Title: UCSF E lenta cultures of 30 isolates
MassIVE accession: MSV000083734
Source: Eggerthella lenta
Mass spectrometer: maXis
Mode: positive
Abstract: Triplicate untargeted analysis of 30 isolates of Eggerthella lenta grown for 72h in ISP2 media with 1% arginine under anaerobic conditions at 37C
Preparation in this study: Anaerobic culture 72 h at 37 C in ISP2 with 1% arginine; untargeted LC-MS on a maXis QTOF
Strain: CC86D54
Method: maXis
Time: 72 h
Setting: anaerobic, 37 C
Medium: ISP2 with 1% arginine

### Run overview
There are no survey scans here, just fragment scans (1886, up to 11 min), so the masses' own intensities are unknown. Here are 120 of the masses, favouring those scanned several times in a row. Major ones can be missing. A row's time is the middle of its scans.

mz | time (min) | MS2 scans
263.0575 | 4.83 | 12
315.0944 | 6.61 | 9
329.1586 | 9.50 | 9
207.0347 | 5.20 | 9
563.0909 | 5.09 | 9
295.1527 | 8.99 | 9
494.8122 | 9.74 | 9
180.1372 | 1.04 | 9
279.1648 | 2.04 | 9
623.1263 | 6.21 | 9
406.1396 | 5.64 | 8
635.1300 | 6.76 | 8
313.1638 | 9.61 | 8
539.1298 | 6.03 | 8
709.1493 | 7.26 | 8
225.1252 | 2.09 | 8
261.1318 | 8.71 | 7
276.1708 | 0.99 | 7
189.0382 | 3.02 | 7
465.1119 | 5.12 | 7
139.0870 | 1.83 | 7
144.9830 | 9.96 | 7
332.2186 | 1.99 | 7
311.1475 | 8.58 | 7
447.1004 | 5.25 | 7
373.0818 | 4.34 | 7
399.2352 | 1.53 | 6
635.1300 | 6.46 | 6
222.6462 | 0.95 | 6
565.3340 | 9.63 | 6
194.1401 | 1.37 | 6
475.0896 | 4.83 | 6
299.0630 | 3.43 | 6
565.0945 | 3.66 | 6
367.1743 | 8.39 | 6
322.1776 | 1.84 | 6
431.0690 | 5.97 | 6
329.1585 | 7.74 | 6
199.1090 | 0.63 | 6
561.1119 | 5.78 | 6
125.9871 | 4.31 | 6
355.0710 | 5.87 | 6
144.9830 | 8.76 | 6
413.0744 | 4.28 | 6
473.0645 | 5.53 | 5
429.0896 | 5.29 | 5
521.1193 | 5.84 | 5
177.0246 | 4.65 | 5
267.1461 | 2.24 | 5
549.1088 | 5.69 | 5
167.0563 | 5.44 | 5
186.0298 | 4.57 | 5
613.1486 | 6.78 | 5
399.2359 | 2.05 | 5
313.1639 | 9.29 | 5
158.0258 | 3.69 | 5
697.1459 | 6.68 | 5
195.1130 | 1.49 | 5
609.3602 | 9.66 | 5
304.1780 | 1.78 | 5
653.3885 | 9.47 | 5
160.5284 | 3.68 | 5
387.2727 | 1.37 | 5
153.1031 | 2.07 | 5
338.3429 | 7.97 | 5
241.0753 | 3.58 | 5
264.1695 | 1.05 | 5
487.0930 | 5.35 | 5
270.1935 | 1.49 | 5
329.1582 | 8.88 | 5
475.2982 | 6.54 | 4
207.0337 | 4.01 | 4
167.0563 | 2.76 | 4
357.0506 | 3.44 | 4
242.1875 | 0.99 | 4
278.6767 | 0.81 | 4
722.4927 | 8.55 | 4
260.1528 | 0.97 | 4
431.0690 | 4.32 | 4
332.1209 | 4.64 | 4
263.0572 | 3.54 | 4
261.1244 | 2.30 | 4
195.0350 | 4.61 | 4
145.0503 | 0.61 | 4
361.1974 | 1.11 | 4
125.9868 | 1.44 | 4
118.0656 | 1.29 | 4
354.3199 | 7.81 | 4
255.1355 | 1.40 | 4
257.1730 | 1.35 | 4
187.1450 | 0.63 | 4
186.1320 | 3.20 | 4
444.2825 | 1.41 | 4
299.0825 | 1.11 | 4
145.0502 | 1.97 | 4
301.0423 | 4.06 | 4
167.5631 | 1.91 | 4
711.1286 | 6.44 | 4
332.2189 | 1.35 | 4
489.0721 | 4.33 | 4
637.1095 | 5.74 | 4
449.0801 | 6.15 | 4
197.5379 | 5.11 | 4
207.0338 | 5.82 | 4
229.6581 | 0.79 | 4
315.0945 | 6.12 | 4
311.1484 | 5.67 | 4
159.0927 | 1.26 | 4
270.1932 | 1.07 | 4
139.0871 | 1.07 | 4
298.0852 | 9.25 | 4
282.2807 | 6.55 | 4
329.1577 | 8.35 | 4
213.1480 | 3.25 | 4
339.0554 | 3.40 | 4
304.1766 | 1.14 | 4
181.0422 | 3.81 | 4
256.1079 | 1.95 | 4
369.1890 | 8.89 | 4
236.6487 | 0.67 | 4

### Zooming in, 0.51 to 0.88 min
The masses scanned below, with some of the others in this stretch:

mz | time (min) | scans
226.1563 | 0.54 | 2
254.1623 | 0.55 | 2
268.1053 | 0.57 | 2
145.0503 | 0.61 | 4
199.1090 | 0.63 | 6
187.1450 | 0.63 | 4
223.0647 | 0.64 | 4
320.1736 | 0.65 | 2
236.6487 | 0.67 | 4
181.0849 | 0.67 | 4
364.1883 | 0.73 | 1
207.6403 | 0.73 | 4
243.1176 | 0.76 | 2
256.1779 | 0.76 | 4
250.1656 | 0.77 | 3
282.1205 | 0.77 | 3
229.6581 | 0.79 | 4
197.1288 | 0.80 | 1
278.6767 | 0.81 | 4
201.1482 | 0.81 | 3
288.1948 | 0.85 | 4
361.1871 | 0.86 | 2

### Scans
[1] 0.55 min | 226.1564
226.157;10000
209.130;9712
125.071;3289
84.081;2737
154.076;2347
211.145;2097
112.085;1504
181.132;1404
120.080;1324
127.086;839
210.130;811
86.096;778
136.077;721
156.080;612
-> Ion C11H20N3O2+, likely [M+H]+ of C11H19N3O2; structure open. This scan alone may not settle the call. Estimated probability 0.86.
Ranked candidates for C11H19N3O2 [M+H]+: NCCCCC1NC(=O)C2CCCN2C1=O 34%; other 66%
Assigned peaks: 226.157 C11H20N3O2+ (precursor); 209.130 C11H17N2O2+ loss of NH3; 127.086 C6H11N2O+ loss of C5H9NO; 125.071 C6H9N2O+; 120.080 C8H10N+; 86.096 C5H12N+; 84.081 C5H10N+

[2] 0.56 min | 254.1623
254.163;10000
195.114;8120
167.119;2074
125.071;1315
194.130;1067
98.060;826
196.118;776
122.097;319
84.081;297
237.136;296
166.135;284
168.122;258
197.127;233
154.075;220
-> Tentatively Verpacamide A, NC(N)=NCCCC1NC(=O)C2CCCN2C1=O or a related isomer (C11H19N5O2, [M+H]+). Estimated probability 0.58. Class: Carboxylic acids and derivatives.
Assigned peaks: 254.163 C11H20N5O2+ (precursor); 195.114 C10H15N2O2+ loss of CH5N3; 194.130 C10H16N3O+ loss of CH4N2O; 167.119 C9H15N2O+ loss of C2H5N3O; 125.071 C6H9N2O+; 98.060 C5H8NO+

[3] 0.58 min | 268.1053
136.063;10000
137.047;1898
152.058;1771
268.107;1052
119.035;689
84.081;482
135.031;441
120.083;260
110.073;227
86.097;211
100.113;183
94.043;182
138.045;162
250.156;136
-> [M+H]+ of C10H13N5O4, probably Adenosine, Nc1ncnc2c1ncn2C1OC(CO)C(O)C1O. Estimated probability 0.77. Class: Purine nucleosides.
Ranked candidates for C10H13N5O4 [M+H]+: Adenosine, Nc1ncnc2c1ncn2C1OC(CO)C(O)C1O 77%; other 23%
Assigned peaks: 268.107 C10H14N5O4+ (precursor); 137.047 C7H7NO2+•; 136.063 C5H6N5+ protonated adenine; 135.031 C5H3N4O+; 84.081 C5H10N+

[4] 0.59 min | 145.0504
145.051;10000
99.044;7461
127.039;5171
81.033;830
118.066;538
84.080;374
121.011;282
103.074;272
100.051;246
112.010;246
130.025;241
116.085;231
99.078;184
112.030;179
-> Ion formula C6H9O4+; adduct and structure open. Estimated probability 1.00.
Assigned peaks: 145.051 C6H9O4+ (precursor); 127.039 C6H7O3+ loss of H2O; 99.044 C5H7O2+ loss of CH2O2; 81.033 C5H5O+ loss of CH2O2 + H2O

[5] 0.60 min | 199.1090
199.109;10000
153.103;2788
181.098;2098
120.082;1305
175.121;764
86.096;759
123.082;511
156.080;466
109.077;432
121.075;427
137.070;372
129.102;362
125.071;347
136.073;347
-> Ion formula probably C9H15N2O3+. Estimated probability 0.84.
Assigned peaks: 199.109 C9H15N2O3+ (precursor); 181.098 C9H13N2O2+ loss of H2O; 153.103 C8H13N2O+ loss of CH2O2; 129.102 C6H13N2O+ loss of C3H2O2; 125.071 C6H9N2O+ loss of C3H6O2; 120.082 C8H10N+ loss of CH5NO3; 109.077 C6H9N2+ loss of C3H6O3; 86.096 C5H12N+

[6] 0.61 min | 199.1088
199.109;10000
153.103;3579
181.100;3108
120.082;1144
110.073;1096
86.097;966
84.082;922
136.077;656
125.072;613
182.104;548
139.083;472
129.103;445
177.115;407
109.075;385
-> Ion formula C9H15N2O3+; adduct and structure open. Estimated probability 0.99.
Assigned peaks: 153.103 C8H13N2O+ loss of CH2O2; 136.077 C8H10NO+ loss of CH5NO2; 129.103 C6H13N2O+ loss of C3H2O2; 125.072 C6H9N2O+ loss of C3H6O2; 120.082 C8H10N+ loss of CH5NO3; 86.097 C5H12N+

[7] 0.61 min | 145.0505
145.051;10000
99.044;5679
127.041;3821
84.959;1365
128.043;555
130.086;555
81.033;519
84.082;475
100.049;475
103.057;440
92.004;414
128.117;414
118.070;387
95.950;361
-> Precursor loses H2O to 127.041.

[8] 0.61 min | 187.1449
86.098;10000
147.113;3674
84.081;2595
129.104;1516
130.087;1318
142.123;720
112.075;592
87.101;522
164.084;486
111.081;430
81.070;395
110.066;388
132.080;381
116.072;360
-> Ion formula C9H19N2O2+; adduct and structure open. Estimated probability 0.97.
Assigned peaks: 147.113 C6H15N2O2+ loss of C3H4; 142.123 C8H16NO+ loss of CH3NO; 130.087 C6H12NO2+ loss of C3H7N; 112.075 C6H10NO+ loss of C3H9NO; 111.081 C7H11O+ loss of C2H8N2O; 86.098 C5H12N+; 84.081 C5H10N+

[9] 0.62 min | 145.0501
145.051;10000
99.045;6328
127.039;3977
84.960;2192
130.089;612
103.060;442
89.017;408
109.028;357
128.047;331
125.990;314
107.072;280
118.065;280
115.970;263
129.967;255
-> Ion formula C6H9O4+; adduct and structure open. This scan alone may not settle the call. Estimated probability 0.97.
Assigned peaks: 145.051 C6H9O4+ (precursor); 127.039 C6H7O3+ loss of H2O; 109.028 C6H5O2+ loss of 2 H2O; 99.045 C5H7O2+ loss of CH2O2

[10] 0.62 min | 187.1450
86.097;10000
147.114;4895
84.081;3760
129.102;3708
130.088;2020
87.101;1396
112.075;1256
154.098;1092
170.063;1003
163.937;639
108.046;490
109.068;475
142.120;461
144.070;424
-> Ion C9H19N2O2+, likely [M+H]+ of C9H18N2O2; structure open. Estimated probability 0.77.
Assigned peaks: 147.114 C6H15N2O2+ loss of C3H4; 129.102 C6H13N2O+ loss of C3H6O; 112.075 C6H10NO+ loss of C3H9NO; 86.097 C5H12N+; 84.081 C5H10N+

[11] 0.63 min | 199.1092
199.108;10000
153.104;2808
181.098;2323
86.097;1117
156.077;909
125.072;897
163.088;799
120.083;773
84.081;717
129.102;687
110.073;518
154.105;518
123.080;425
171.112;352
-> Ion formula C9H15N2O3+; adduct and structure open. Estimated probability 0.99.
Assigned peaks: 199.108 C9H15N2O3+ (precursor); 181.098 C9H13N2O2+ loss of H2O; 171.112 C8H15N2O2+ loss of CO; 129.102 C6H13N2O+ loss of C3H2O2; 125.072 C6H9N2O+ loss of C3H6O2; 123.080 C8H11O+ loss of CH4N2O2; 86.097 C5H12N+; 84.081 C5H10N+

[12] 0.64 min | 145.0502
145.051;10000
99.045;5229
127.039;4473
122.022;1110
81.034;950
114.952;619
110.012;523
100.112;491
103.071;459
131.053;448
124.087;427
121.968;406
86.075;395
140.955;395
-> Ion formula C6H9O4+; adduct and structure open. This scan alone may not settle the call. Estimated probability 0.98.
Assigned peaks: 145.051 C6H9O4+ (precursor); 127.039 C6H7O3+ loss of H2O; 99.045 C5H7O2+ loss of CH2O2; 81.034 C5H5O+ loss of CH2O2 + H2O

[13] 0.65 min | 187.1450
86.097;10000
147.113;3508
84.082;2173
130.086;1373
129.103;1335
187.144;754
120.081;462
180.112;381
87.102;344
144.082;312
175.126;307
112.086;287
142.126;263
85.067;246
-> Ion C9H19N2O2+, likely [M+H]+ of C9H18N2O2; structure open. Estimated probability 0.78.
Assigned peaks: 187.144 C9H19N2O2+ (precursor); 147.113 C6H15N2O2+ loss of C3H4; 130.086 C6H12NO2+ loss of C3H7N; 129.103 C6H13N2O+ loss of C3H6O; 120.081 C8H10N+; 86.097 C5H12N+; 84.082 C5H10N+

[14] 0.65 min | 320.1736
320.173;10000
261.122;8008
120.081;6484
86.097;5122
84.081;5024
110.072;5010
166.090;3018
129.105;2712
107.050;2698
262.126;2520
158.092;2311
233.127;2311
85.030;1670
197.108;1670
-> Ion formula probably C15H22N5O3+. This scan alone may not settle the call. Estimated probability 0.80.
Assigned peaks: 320.173 C15H22N5O3+ (precursor); 233.127 C11H15N5O+•; 197.108 C13H13N2+; 158.092 C6H12N3O2+; 120.081 C8H10N+; 110.072 C5H8N3+; 107.050 C7H7O+; 86.097 C5H12N+; 84.081 C5H10N+

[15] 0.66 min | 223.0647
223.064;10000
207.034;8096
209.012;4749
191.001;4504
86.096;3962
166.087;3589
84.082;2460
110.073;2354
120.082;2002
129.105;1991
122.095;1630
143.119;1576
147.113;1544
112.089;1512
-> Low-mass fragments fit 120.082 C8H10N+, 84.082 C5H10N+. Commonly read as 120.082 (phenylalanine immonium), 84.082 (lysine or pipecolate immonium), though other structures fit.

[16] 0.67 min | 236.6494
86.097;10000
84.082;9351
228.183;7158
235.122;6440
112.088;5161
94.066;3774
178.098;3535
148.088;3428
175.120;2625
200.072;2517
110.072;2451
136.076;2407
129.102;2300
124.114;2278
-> Unknown.

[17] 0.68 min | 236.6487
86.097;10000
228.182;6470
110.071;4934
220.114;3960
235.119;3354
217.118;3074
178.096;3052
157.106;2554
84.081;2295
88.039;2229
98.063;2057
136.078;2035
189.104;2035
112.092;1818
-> No confident match or formula.

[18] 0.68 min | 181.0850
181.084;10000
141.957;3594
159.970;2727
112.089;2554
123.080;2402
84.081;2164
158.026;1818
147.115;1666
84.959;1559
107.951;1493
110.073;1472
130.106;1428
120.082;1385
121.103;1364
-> No annotation.

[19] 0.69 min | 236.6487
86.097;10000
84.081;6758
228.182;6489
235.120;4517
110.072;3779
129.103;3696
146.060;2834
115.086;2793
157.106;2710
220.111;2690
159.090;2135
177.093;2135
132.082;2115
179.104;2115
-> Not annotated.

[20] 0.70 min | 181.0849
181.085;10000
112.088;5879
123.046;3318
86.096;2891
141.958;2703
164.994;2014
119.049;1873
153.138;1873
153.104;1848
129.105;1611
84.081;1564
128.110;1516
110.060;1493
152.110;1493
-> Unassigned.

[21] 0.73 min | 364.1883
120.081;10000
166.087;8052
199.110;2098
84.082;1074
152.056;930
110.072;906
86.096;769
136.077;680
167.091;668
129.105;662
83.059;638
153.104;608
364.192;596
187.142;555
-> Ion C18H26N3O5+, likely [M+H]+ of C18H25N3O5; structure open. Estimated probability 0.94.
Assigned peaks: 199.110 C12H13N3+•; 166.087 C9H12NO2+; 152.056 C4H10NO5+; 136.077 C8H10NO+; 120.081 C8H10N+; 110.072 C5H8N3+; 86.096 C5H12N+; 84.082 C5H10N+

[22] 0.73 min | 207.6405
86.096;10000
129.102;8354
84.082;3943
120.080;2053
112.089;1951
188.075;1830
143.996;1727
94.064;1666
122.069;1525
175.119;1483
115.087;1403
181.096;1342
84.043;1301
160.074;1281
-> No confident match or formula.

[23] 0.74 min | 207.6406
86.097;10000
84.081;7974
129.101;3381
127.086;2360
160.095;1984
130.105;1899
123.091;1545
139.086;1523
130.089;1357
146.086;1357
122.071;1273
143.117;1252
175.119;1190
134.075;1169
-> Not annotated.

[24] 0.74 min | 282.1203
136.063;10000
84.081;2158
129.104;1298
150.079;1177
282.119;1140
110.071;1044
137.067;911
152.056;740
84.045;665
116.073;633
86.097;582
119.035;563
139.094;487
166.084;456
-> Ion C11H16N5O4+, likely [M+H]+ of C11H15N5O4; structure open. Estimated probability 0.90.
Ranked candidates for C11H15N5O4 [M+H]+: CC1(O)C(CO)OC(n2cnc3c(N)ncnc32)C1O 8%; 3'-O-Methyladenosine, COC1C(CO)OC(n2cnc3c(N)ncnc32)C1O 5%; 5-(6-aminopurin-9-yl)-2,4-bis(hydroxymethyl)oxolan-3-ol, Nc1ncnc2c1ncn2C1OC(CO)C(O)C1CO 4%; other 83%
Assigned peaks: 282.119 C11H16N5O4+ (precursor); 152.056 C5H6N5O+; 150.079 C8H10N2O+•; 136.063 C5H6N5+; 110.071 C5H8N3+; 86.097 C5H12N+; 84.081 C5H10N+; 84.045 C4H6NO+

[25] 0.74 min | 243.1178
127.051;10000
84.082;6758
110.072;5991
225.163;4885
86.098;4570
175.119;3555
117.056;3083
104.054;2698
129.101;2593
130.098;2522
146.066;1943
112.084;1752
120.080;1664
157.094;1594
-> Low-mass fragments fit 84.082 C5H10N+. Commonly read as 84.082 (lysine or pipecolate immonium), though other structures fit.

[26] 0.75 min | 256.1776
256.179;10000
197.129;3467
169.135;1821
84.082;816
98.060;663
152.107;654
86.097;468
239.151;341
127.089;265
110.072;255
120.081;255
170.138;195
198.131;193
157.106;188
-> Ion C11H22N5O2+, likely [M+H]+ of C11H21N5O2; structure open. Estimated probability 0.91.
Ranked candidates for C11H21N5O2 [M+H]+: CC(C)C1NC(=O)C(CCCNC(=N)N)NC1=O (in silico) 11%; other 89%
Assigned peaks: 256.179 C11H22N5O2+ (precursor); 239.151 C11H19N4O2+ loss of NH3; 197.129 C10H17N2O2+ loss of CH5N3; 169.135 C9H17N2O+ loss of C2H5N3O; 152.107 C9H14NO+; 120.081 C8H10N+; 110.072 C5H8N3+; 98.060 C5H8NO+; 86.097 C5H12N+; 84.082 C5H10N+

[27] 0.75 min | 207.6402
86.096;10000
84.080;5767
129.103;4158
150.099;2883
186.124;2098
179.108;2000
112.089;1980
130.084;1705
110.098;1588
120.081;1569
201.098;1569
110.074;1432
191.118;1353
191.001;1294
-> No confident match or formula.

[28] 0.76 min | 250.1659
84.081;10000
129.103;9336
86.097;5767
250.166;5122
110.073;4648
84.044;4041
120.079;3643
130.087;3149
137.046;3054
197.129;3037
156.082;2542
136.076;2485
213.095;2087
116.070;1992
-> Low-mass fragments fit 130.087 C6H12NO2+, 129.103 C6H13N2O+, 86.097 C5H12N+, 84.081 C5H10N+. Commonly read as 86.097 (leucine or isoleucine immonium), 84.081 (lysine or pipecolate immonium), though other structures fit.

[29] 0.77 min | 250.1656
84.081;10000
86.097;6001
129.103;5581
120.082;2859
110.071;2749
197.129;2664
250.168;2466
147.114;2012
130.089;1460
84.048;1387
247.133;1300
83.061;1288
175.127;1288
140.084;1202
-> Low-mass fragments fit 129.103 C6H13N2O+, 86.097 C5H12N+, 84.081 C5H10N+, 83.061 C4H7N2+. Commonly read as 86.097 (leucine or isoleucine immonium), 84.081 (lysine or pipecolate immonium), though other structures fit.

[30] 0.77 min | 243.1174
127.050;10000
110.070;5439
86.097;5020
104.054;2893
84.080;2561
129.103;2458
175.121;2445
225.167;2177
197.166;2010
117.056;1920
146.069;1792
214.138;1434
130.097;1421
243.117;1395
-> Low-mass fragments fit 129.103 C6H13N2O+, 127.050 C5H7N2O2+, 86.097 C5H12N+, 84.080 C5H10N+. Commonly read as 86.097 (leucine or isoleucine immonium), 84.080 (lysine or pipecolate immonium), though other structures fit.

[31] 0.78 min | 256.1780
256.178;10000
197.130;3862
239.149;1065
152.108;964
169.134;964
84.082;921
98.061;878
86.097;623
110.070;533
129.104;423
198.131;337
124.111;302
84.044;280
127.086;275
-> Ion C11H22N5O2+, likely [M+H]+ of C11H21N5O2; structure open.

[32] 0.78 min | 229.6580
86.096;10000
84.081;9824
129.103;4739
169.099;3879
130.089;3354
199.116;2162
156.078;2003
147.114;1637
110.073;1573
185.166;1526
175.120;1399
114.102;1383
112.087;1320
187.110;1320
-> No confident match or formula.

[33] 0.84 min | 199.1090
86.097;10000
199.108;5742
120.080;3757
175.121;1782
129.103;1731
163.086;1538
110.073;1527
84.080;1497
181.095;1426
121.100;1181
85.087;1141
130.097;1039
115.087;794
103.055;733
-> Ion formula probably C9H15N2O3+. Estimated probability 0.60.
Assigned peaks: 199.108 C9H15N2O3+ (precursor); 129.103 C6H13N2O+ loss of C3H2O2; 120.080 C8H10N+ loss of CH5NO3; 115.087 C5H11N2O+ loss of C4H4O2; 103.055 C8H7+; 86.097 C5H12N+; 84.080 C5H10N+

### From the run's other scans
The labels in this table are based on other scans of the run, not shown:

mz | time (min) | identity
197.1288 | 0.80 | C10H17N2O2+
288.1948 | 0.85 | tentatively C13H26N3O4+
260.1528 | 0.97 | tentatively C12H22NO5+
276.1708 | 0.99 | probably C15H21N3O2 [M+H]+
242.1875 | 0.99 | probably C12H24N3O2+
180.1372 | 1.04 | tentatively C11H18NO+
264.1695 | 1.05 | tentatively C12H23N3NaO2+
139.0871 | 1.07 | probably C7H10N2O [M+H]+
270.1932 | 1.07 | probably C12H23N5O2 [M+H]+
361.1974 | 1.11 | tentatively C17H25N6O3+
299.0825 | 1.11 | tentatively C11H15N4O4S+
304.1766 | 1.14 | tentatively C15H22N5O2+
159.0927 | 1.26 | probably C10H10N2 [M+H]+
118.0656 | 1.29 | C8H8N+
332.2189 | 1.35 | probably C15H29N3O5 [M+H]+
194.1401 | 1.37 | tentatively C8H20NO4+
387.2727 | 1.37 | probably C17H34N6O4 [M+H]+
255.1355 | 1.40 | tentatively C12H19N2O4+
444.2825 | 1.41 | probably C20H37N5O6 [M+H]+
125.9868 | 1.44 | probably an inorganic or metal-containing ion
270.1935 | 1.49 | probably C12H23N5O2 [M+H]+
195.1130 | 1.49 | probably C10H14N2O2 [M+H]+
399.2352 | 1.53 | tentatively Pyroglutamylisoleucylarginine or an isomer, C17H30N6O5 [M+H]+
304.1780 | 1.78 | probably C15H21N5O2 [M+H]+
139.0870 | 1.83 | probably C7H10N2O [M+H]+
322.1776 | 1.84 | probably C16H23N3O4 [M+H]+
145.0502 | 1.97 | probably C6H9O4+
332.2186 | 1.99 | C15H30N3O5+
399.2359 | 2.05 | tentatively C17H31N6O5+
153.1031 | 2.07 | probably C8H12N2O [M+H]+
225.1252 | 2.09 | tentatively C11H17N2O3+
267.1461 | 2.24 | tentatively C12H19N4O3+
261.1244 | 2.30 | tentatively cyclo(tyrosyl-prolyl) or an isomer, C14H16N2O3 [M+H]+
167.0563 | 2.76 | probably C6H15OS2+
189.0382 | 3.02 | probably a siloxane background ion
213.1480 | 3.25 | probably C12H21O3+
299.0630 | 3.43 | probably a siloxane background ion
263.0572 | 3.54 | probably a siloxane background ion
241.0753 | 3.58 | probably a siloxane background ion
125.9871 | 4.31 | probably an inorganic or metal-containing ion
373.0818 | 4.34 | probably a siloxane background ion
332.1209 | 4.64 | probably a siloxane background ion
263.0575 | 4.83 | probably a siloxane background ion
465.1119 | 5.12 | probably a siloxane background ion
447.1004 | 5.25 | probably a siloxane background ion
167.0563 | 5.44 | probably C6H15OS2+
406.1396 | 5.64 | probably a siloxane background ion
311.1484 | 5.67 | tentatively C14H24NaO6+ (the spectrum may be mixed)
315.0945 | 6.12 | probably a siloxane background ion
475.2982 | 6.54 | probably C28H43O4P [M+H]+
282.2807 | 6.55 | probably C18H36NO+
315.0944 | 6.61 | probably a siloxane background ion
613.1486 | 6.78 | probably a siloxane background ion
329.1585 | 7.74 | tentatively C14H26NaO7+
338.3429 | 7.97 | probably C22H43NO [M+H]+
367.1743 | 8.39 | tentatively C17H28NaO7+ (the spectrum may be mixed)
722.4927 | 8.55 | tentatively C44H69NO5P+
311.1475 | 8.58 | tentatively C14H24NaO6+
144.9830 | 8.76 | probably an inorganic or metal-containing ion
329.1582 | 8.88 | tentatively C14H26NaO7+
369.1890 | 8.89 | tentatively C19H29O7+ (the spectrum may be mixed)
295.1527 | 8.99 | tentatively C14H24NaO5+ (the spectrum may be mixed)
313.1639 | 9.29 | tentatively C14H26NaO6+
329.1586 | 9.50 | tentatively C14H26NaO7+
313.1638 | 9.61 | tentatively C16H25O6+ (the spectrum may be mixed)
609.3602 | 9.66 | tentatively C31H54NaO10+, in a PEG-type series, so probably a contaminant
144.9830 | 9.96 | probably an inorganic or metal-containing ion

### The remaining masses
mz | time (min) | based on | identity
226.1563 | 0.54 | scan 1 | probably C11H19N3O2 [M+H]+
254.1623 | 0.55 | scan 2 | tentatively Verpacamide A or an isomer, C11H19N5O2 [M+H]+
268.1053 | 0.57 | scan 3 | likely Adenosine, C10H13N5O4 [M+H]+
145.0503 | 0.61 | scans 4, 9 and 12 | C6H9O4+
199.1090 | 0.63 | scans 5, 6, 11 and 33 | tentatively C9H15N2O3+
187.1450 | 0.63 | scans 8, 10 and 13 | probably C9H18N2O2 [M+H]+
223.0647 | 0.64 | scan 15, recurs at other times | unassigned (perhaps background, or a peak's tail)
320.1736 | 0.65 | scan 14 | tentatively C15H22N5O3+
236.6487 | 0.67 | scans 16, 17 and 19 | unassigned
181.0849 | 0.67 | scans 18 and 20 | unassigned
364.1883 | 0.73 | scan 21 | probably C18H25N3O5 [M+H]+
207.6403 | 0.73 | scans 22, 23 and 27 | unassigned
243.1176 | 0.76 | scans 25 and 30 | unassigned
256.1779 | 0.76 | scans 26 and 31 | probably C11H21N5O2 [M+H]+
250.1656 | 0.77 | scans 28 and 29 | unassigned
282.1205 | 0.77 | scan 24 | probably C11H15N5O4 [M+H]+
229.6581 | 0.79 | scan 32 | unassigned
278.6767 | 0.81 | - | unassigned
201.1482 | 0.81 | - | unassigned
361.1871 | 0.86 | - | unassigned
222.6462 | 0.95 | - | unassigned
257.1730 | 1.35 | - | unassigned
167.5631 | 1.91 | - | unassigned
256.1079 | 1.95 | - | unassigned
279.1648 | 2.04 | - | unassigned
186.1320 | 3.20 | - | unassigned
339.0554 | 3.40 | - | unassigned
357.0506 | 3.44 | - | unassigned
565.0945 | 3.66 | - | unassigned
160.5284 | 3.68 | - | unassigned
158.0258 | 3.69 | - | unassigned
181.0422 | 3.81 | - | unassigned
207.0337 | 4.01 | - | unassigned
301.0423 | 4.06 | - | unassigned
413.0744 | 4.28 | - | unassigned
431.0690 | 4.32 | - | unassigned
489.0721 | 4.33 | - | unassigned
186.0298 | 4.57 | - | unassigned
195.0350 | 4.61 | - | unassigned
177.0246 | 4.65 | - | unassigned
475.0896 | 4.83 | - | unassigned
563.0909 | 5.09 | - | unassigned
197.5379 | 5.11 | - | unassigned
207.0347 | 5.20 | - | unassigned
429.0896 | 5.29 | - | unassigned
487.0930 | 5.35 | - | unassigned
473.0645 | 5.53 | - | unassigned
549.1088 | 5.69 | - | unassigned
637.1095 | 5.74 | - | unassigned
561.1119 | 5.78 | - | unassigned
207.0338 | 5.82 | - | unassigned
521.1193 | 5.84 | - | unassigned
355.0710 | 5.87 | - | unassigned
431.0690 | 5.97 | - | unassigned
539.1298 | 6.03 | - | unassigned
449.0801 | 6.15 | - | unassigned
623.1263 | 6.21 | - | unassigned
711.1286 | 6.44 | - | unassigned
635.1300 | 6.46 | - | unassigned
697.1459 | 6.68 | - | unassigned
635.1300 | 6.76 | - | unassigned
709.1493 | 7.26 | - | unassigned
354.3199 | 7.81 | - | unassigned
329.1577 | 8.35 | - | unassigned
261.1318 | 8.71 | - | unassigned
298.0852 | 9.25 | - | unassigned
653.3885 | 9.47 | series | probably an ethoxylated polymer, one of a series with steps of C2H4O
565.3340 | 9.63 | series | probably an ethoxylated polymer, one of a series with steps of C2H4O
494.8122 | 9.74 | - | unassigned